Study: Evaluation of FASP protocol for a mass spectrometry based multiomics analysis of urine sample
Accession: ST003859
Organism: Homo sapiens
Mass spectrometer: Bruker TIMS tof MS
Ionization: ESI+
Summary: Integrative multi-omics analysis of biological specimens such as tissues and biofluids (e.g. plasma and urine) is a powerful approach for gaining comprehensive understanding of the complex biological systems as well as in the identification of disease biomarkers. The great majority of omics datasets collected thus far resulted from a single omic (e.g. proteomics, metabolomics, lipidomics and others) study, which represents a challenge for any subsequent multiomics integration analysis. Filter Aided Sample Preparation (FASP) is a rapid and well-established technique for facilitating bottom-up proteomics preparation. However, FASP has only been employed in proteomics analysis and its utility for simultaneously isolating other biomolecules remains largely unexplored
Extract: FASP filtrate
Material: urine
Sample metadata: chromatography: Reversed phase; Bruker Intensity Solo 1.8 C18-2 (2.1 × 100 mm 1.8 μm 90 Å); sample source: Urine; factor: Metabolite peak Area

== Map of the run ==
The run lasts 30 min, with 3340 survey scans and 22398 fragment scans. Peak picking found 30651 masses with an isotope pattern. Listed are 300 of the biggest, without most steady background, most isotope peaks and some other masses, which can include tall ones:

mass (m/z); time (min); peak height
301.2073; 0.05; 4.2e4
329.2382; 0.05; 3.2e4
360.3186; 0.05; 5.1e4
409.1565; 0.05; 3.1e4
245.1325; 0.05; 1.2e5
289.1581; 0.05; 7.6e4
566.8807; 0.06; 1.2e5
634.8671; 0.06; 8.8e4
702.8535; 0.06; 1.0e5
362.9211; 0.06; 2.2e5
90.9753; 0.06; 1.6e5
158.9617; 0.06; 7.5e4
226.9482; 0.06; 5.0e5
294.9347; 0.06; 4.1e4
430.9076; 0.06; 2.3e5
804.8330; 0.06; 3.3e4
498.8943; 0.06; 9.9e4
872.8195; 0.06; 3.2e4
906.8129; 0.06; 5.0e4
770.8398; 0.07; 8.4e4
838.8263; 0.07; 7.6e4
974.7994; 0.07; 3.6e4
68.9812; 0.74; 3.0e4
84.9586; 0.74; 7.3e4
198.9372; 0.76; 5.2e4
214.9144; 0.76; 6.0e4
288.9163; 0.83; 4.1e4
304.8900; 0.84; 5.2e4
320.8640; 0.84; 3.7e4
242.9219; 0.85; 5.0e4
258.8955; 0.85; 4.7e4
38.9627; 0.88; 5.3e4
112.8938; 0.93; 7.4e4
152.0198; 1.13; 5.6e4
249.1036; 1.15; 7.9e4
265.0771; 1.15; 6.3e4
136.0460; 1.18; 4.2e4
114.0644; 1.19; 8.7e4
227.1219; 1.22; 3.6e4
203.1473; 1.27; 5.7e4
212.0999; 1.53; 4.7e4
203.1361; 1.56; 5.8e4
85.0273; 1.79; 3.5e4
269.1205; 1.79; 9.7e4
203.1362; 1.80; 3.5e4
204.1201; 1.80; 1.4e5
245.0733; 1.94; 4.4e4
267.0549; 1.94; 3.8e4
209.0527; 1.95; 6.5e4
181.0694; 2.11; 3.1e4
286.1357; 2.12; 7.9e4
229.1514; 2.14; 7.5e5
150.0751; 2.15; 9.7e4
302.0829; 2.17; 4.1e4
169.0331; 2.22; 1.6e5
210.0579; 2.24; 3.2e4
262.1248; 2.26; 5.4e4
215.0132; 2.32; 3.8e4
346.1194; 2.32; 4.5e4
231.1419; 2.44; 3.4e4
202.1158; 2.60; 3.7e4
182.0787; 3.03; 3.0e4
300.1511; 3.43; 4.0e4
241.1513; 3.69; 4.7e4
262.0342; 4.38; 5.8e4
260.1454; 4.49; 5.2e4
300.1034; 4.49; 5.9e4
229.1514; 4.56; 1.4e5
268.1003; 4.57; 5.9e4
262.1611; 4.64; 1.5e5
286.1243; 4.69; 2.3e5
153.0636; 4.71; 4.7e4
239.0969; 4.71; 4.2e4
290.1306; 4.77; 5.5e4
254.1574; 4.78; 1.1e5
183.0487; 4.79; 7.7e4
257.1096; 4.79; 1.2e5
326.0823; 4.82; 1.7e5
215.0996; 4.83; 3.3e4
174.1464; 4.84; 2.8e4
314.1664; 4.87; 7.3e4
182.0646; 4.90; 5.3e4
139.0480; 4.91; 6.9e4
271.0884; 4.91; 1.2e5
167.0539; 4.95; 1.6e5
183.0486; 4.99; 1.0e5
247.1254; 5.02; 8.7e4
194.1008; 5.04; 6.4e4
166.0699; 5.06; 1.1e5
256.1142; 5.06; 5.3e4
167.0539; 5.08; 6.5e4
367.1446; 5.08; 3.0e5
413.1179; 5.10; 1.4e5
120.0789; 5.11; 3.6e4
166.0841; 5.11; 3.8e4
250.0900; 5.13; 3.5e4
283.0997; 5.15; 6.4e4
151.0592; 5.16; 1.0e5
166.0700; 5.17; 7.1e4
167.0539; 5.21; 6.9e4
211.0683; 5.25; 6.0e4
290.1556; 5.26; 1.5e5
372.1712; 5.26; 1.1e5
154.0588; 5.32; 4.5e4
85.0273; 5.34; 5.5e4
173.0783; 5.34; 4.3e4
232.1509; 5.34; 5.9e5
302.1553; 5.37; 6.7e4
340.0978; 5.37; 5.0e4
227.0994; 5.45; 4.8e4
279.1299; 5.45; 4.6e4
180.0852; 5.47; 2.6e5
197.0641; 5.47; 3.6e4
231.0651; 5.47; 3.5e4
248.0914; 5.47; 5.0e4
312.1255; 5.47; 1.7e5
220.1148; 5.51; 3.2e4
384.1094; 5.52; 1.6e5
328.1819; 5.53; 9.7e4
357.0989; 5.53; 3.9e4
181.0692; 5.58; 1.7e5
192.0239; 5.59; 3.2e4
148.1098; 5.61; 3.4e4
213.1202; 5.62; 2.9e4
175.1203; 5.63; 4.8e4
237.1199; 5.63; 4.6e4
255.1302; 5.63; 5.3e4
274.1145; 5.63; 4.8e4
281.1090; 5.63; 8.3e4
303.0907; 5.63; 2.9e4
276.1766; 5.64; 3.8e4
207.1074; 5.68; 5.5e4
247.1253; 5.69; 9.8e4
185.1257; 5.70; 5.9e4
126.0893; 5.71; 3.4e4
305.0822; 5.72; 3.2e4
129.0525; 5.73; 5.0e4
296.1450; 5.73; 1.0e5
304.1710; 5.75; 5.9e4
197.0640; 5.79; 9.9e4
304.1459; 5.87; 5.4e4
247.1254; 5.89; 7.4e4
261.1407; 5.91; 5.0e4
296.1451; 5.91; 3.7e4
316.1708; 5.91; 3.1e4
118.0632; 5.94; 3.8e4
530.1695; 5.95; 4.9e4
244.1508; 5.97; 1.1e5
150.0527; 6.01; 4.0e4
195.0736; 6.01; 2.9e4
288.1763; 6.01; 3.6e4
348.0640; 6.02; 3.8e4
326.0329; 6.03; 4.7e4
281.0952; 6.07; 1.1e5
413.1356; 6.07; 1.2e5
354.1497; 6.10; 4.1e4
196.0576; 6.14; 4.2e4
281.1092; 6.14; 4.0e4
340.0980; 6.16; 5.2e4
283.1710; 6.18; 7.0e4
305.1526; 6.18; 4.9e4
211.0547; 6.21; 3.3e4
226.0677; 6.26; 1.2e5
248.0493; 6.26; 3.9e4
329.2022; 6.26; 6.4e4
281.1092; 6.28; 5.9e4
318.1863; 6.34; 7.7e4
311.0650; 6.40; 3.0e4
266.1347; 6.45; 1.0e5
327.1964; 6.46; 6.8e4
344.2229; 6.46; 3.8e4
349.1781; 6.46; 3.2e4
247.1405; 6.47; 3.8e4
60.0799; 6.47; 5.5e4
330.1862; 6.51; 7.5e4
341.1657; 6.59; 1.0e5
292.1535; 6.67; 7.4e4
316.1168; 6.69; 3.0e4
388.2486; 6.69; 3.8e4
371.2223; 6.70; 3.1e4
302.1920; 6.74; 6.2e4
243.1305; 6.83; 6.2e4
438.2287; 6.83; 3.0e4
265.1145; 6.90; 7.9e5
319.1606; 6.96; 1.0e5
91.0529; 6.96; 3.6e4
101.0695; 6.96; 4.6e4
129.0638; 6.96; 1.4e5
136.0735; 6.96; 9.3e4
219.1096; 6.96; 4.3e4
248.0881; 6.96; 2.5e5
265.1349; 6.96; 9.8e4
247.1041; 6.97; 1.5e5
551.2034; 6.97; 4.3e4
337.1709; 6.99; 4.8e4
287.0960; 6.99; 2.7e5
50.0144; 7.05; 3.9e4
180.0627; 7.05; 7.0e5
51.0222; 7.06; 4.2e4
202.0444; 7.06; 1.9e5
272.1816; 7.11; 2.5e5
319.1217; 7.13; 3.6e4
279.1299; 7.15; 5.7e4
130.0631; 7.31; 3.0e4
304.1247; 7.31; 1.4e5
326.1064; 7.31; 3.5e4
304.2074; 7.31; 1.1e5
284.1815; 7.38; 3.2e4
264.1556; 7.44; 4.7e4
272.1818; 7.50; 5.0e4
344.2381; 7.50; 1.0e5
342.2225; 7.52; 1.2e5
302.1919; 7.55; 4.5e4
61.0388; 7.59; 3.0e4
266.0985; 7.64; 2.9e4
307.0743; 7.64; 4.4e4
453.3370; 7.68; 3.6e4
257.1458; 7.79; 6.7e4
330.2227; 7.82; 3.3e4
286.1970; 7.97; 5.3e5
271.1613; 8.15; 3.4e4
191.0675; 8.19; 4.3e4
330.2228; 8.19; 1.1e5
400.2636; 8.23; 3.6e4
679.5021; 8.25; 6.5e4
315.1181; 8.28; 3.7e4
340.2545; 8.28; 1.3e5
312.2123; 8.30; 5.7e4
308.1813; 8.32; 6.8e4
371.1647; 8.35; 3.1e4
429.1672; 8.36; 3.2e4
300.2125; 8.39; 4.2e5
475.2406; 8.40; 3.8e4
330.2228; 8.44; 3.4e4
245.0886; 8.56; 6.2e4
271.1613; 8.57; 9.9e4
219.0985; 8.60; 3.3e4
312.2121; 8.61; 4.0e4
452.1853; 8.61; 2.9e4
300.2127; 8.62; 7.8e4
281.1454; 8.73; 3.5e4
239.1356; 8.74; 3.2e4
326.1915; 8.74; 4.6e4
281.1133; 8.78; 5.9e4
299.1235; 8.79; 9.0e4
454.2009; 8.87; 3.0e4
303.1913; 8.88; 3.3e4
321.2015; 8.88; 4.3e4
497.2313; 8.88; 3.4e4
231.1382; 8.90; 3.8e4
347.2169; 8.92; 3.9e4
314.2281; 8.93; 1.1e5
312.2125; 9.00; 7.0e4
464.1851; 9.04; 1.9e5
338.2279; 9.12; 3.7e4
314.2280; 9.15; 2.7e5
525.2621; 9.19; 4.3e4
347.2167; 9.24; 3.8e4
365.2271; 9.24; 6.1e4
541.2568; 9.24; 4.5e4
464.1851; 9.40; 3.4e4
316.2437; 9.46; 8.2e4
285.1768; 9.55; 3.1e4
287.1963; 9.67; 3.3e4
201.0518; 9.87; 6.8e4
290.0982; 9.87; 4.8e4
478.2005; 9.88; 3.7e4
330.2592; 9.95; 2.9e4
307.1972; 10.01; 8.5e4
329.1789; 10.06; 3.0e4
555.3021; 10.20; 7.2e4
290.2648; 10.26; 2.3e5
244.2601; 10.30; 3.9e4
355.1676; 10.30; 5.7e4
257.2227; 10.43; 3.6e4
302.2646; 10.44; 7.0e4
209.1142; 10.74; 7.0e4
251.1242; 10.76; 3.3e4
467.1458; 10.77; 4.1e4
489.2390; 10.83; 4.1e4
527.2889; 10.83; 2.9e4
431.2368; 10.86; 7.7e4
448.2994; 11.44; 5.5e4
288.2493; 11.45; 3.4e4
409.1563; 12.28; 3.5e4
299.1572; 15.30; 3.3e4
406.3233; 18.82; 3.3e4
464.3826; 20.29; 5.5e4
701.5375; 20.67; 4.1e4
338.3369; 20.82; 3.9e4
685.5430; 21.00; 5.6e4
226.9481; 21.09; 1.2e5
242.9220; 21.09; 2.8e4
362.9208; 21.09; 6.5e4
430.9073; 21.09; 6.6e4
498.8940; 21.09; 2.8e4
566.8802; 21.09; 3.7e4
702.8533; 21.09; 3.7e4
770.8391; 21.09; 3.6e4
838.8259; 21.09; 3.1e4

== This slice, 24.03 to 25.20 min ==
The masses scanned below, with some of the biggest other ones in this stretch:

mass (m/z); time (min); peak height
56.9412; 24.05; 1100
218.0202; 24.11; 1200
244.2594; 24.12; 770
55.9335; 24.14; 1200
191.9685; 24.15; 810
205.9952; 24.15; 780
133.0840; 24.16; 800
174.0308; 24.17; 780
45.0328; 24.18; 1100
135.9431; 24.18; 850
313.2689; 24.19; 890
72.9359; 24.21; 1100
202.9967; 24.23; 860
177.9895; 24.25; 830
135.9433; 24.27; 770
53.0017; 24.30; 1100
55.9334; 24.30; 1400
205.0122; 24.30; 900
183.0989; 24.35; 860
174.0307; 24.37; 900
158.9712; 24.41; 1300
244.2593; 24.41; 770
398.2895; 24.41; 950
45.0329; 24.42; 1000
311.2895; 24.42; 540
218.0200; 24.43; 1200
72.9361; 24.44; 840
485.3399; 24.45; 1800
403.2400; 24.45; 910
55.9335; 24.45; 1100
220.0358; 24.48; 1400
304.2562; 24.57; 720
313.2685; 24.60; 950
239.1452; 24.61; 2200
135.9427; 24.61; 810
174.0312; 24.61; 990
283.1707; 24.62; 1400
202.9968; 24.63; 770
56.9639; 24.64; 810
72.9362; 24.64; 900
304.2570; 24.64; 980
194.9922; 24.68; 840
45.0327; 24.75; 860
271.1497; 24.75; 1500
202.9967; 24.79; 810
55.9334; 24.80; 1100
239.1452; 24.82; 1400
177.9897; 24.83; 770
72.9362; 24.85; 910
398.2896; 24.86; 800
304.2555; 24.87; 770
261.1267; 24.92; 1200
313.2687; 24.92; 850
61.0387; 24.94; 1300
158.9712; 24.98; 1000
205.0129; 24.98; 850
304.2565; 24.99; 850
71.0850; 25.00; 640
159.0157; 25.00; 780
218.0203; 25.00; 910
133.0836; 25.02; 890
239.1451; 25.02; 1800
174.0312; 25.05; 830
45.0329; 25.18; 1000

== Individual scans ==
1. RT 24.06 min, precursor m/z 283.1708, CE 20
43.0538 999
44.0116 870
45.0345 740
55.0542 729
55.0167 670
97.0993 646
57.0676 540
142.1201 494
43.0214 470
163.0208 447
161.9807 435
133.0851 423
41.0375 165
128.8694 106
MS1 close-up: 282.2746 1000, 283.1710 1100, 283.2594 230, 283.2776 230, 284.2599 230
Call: Small ions: 97.0993 C7H13+, 55.0542 C4H7+, 55.0167 C3H3O+, 45.0345 C2H5O+, 43.0538 C3H7+, 41.0375 C3H5+. No formula scored well. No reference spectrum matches.

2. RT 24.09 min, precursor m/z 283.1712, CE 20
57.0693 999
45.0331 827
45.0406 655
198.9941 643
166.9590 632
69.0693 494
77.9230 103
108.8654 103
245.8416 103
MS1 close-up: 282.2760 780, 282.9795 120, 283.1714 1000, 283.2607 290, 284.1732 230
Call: Small ions: 69.0693 C5H9+, 57.0693 C4H9+, 45.0331 C2H5O+. No formula scored well. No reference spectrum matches.

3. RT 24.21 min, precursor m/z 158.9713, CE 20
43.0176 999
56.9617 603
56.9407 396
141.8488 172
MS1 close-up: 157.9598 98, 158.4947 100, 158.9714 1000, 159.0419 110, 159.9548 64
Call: Reads as inorganic or metal-containing ion. A better scan would help confirm this. Confidence 0.78.

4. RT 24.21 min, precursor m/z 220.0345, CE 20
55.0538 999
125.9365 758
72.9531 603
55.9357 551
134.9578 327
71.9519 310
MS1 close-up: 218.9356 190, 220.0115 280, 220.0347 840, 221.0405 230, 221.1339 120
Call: Reads as inorganic or metal-containing ion. Confidence 0.65.

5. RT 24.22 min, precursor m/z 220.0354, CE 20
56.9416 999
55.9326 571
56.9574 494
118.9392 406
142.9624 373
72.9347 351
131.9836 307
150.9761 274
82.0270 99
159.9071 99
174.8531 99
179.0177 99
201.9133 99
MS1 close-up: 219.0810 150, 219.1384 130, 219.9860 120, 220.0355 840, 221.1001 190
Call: Reads as inorganic or metal-containing ion. Confidence 0.65.

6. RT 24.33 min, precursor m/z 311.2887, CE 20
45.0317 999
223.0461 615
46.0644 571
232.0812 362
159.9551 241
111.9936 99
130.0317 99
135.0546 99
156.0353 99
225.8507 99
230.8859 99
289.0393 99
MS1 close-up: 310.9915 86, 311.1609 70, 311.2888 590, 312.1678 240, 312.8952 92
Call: Small ions: 46.0644 C2H8N+, 45.0317 C2H5O+. No formula scored well. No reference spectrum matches.

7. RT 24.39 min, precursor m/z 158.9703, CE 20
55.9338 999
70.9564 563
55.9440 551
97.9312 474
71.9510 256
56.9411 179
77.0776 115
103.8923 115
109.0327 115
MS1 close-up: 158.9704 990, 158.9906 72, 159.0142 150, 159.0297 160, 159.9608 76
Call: Reads as inorganic or metal-containing ion. A better scan would help confirm this. Confidence 0.75.

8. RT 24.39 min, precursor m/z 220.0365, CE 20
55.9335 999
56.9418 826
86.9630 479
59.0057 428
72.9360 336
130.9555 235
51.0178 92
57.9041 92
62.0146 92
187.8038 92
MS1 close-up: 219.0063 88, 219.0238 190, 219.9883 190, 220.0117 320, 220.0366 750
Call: Reads as inorganic or metal-containing ion. Confidence 0.65.

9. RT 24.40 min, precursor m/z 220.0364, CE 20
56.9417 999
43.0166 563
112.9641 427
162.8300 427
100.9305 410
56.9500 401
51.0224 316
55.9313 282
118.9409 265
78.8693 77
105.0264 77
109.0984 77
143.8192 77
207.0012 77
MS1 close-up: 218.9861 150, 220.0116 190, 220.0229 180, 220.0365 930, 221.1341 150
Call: Reads as inorganic or metal-containing ion. Confidence 0.65.

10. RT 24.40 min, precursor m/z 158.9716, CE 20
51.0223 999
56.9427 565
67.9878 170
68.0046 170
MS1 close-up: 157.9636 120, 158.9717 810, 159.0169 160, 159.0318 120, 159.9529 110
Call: Reads as inorganic or metal-containing ion. A better scan would help confirm this. Confidence 0.78.

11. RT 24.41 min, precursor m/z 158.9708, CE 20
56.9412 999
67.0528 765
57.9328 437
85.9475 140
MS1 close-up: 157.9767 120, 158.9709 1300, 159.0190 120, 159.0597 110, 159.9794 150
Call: Reads as inorganic or metal-containing ion. Confidence 0.65.

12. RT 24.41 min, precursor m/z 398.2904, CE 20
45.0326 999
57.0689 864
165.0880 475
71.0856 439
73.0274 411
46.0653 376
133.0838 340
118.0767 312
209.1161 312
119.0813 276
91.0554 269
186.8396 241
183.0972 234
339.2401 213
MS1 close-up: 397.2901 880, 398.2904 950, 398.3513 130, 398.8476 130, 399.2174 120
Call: Small ions: 73.0274 C3H5O2+, 71.0856 C5H11+, 57.0689 C4H9+, 46.0653 C2H8N+, 45.0326 C2H5O+. No formula scored well. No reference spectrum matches.

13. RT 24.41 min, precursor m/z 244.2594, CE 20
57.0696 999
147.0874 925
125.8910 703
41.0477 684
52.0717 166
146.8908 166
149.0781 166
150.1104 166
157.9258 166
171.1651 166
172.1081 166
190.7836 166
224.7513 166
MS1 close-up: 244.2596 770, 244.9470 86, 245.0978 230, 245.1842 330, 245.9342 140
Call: Ion formula probably C15H34NO+. A better scan would help confirm this. Some main peaks are unassigned, so the spectrum may be mixed.

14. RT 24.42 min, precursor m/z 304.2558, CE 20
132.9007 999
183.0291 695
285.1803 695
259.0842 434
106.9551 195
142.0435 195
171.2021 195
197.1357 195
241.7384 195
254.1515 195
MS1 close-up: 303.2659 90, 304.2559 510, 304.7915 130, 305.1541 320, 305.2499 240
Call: Ion formula probably C18H35NNaO+. This ion alone may not settle the call. Some main peaks are unassigned, so the spectrum may be mixed.

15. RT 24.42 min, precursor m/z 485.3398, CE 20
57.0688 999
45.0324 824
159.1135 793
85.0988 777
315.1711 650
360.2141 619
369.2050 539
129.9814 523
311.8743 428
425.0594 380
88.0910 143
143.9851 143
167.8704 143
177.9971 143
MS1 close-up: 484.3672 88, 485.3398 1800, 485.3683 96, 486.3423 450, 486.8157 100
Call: Small ions: 57.0688 C4H9+, 45.0324 C2H5O+. No formula scored well. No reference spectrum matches.

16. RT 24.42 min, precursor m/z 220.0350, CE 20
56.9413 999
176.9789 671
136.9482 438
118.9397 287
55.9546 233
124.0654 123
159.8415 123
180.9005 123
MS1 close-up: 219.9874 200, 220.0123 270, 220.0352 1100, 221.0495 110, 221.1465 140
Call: Reads as inorganic or metal-containing ion. Confidence 0.65.

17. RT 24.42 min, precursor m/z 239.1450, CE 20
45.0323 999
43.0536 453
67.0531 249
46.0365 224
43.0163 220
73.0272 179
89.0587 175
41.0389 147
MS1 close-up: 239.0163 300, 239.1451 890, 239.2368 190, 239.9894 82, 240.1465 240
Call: Likely formula C10H22O6 ([M+H]+, ion C10H23O6+). A better scan would help confirm this. Confidence 0.89.
Chance of each structure for C10H22O6 [M+H]+: 42% pentaethylene glycol, OCCOCCOCCOCCOCCO | 58% something else
Assigned peaks: 41.0389 C3H5+ | 43.0163 C2H3O+ | 43.0536 C3H7+ | 45.0323 C2H5O+ | 67.0531 C5H7+ | 73.0272 C3H5O2+ | 89.0587 C4H9O2+

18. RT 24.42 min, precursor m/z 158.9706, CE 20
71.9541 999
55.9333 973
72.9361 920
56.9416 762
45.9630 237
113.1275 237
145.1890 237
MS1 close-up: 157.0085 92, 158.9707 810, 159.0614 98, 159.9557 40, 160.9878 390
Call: Reads as inorganic or metal-containing ion. A better scan would help confirm this. Confidence 0.74.

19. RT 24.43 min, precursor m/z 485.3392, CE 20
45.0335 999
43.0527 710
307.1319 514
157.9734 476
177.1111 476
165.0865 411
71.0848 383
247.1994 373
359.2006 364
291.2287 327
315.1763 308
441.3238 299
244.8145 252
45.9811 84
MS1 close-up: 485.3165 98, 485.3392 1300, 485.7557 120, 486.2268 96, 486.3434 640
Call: Small ions: 71.0848 C5H11+, 45.0335 C2H5O+, 43.0527 C3H7+. No formula scored well. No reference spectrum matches.

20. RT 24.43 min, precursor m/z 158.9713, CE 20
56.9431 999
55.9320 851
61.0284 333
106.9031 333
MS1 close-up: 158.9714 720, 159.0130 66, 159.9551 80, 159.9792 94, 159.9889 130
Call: Reads as inorganic or metal-containing ion. Confidence 0.65.

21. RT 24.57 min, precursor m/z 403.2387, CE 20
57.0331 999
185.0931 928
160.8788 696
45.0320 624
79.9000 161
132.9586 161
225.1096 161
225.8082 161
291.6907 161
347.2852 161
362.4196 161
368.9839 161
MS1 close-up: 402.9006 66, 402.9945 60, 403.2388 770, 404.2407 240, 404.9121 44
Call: Small ions: 57.0331 C3H5O+, 45.0320 C2H5O+. No formula scored well. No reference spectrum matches.

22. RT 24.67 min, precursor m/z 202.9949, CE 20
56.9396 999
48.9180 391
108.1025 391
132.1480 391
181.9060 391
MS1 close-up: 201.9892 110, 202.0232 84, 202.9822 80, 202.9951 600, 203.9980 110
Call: Reads as inorganic or metal-containing ion. Confidence 0.65.

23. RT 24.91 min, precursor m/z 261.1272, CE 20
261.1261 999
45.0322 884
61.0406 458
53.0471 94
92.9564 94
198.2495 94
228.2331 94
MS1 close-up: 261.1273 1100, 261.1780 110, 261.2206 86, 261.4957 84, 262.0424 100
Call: Likely formula C10H22O6 ([M+Na]+, ion C10H22NaO6+). This ion alone may not settle the call. Confidence 0.91.
Assigned peaks: 45.0322 C2H5O+

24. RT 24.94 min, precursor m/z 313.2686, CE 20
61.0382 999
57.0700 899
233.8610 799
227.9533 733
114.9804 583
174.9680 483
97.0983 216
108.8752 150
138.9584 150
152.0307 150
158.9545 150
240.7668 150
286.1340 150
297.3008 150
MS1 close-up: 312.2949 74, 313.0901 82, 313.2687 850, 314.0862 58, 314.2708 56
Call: Ion formula probably C19H37O3+. A better scan would help confirm this. Some main peaks are unassigned, so the spectrum may be mixed.

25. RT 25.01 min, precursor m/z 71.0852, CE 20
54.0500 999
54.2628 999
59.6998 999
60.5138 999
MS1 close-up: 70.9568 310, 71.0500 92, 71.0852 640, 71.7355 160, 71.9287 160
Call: Ion formula probably C5H11+. May be an in-source fragment. Some main peaks are unassigned, so the spectrum may be mixed. The spectrum may be mixed.

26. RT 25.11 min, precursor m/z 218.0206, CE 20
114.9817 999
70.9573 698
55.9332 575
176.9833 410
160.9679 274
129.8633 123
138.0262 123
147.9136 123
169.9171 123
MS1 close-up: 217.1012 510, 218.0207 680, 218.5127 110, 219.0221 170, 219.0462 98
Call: Reads as inorganic or metal-containing ion. Confidence 0.65.

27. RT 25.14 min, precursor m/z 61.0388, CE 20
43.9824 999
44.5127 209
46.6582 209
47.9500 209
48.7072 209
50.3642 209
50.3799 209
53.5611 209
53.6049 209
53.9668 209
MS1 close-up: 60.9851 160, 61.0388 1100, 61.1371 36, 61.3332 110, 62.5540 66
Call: Ion formula probably CH5N2O+. A better scan would help confirm this. Some main peaks are unassigned, so the spectrum may be mixed.

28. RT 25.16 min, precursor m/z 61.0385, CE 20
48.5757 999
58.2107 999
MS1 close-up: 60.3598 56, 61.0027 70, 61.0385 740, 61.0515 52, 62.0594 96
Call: Ion formula probably CH5N2O+. A better scan would help confirm this.

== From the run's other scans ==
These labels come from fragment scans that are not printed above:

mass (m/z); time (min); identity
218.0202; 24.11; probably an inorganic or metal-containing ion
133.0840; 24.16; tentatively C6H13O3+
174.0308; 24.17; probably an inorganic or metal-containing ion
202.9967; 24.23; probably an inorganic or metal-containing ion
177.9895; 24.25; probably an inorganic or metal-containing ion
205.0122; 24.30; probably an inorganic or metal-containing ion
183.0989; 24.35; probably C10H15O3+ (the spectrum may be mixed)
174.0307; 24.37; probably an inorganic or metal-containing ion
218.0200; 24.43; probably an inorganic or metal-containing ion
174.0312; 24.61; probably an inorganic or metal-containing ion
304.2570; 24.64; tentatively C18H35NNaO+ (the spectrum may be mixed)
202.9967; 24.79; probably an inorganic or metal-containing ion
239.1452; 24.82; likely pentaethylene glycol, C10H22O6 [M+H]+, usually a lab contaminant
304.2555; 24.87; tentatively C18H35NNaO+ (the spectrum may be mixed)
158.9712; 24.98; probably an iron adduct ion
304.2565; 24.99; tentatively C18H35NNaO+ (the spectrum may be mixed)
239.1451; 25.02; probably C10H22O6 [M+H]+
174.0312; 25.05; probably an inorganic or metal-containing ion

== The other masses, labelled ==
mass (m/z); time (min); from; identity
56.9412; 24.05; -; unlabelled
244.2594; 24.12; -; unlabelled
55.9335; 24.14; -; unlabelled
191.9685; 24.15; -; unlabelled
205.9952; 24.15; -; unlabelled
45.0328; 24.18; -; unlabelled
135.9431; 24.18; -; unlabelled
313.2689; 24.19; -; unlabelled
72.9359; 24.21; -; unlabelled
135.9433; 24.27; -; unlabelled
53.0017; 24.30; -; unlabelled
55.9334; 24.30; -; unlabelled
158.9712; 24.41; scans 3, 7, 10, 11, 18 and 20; probably an inorganic or metal-containing ion
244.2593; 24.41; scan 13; tentatively C15H34NO+ (the spectrum may be mixed)
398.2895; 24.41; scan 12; unlabelled
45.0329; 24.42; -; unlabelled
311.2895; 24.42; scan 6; unlabelled
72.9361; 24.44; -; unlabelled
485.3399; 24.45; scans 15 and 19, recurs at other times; unlabelled (perhaps background, or a peak's tail)
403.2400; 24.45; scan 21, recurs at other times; unlabelled (perhaps background, or a peak's tail)
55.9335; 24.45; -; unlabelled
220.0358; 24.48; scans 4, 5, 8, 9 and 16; probably an inorganic or metal-containing ion
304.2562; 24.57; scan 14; tentatively C18H35NNaO+ (the spectrum may be mixed)
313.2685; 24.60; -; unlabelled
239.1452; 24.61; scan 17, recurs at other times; probably C10H22O6 [M+H]+ (perhaps background, or a peak's tail)
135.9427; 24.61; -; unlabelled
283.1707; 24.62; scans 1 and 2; unlabelled
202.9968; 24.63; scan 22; probably an inorganic or metal-containing ion
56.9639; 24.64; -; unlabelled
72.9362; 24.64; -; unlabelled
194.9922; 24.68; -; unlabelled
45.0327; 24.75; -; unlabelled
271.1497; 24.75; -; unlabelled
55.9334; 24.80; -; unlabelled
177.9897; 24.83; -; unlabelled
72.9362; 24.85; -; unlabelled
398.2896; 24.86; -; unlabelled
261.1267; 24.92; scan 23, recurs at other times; probably C10H22O6 [M+Na]+ (perhaps background, or a peak's tail)
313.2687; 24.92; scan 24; tentatively C19H37O3+ (the spectrum may be mixed)
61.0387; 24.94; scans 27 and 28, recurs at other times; tentatively CH5N2O+ (the spectrum may be mixed) (perhaps background, or a peak's tail)
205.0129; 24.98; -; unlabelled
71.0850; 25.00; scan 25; tentatively C5H11+ (the spectrum may be mixed)
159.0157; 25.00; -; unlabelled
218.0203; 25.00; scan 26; probably an inorganic or metal-containing ion
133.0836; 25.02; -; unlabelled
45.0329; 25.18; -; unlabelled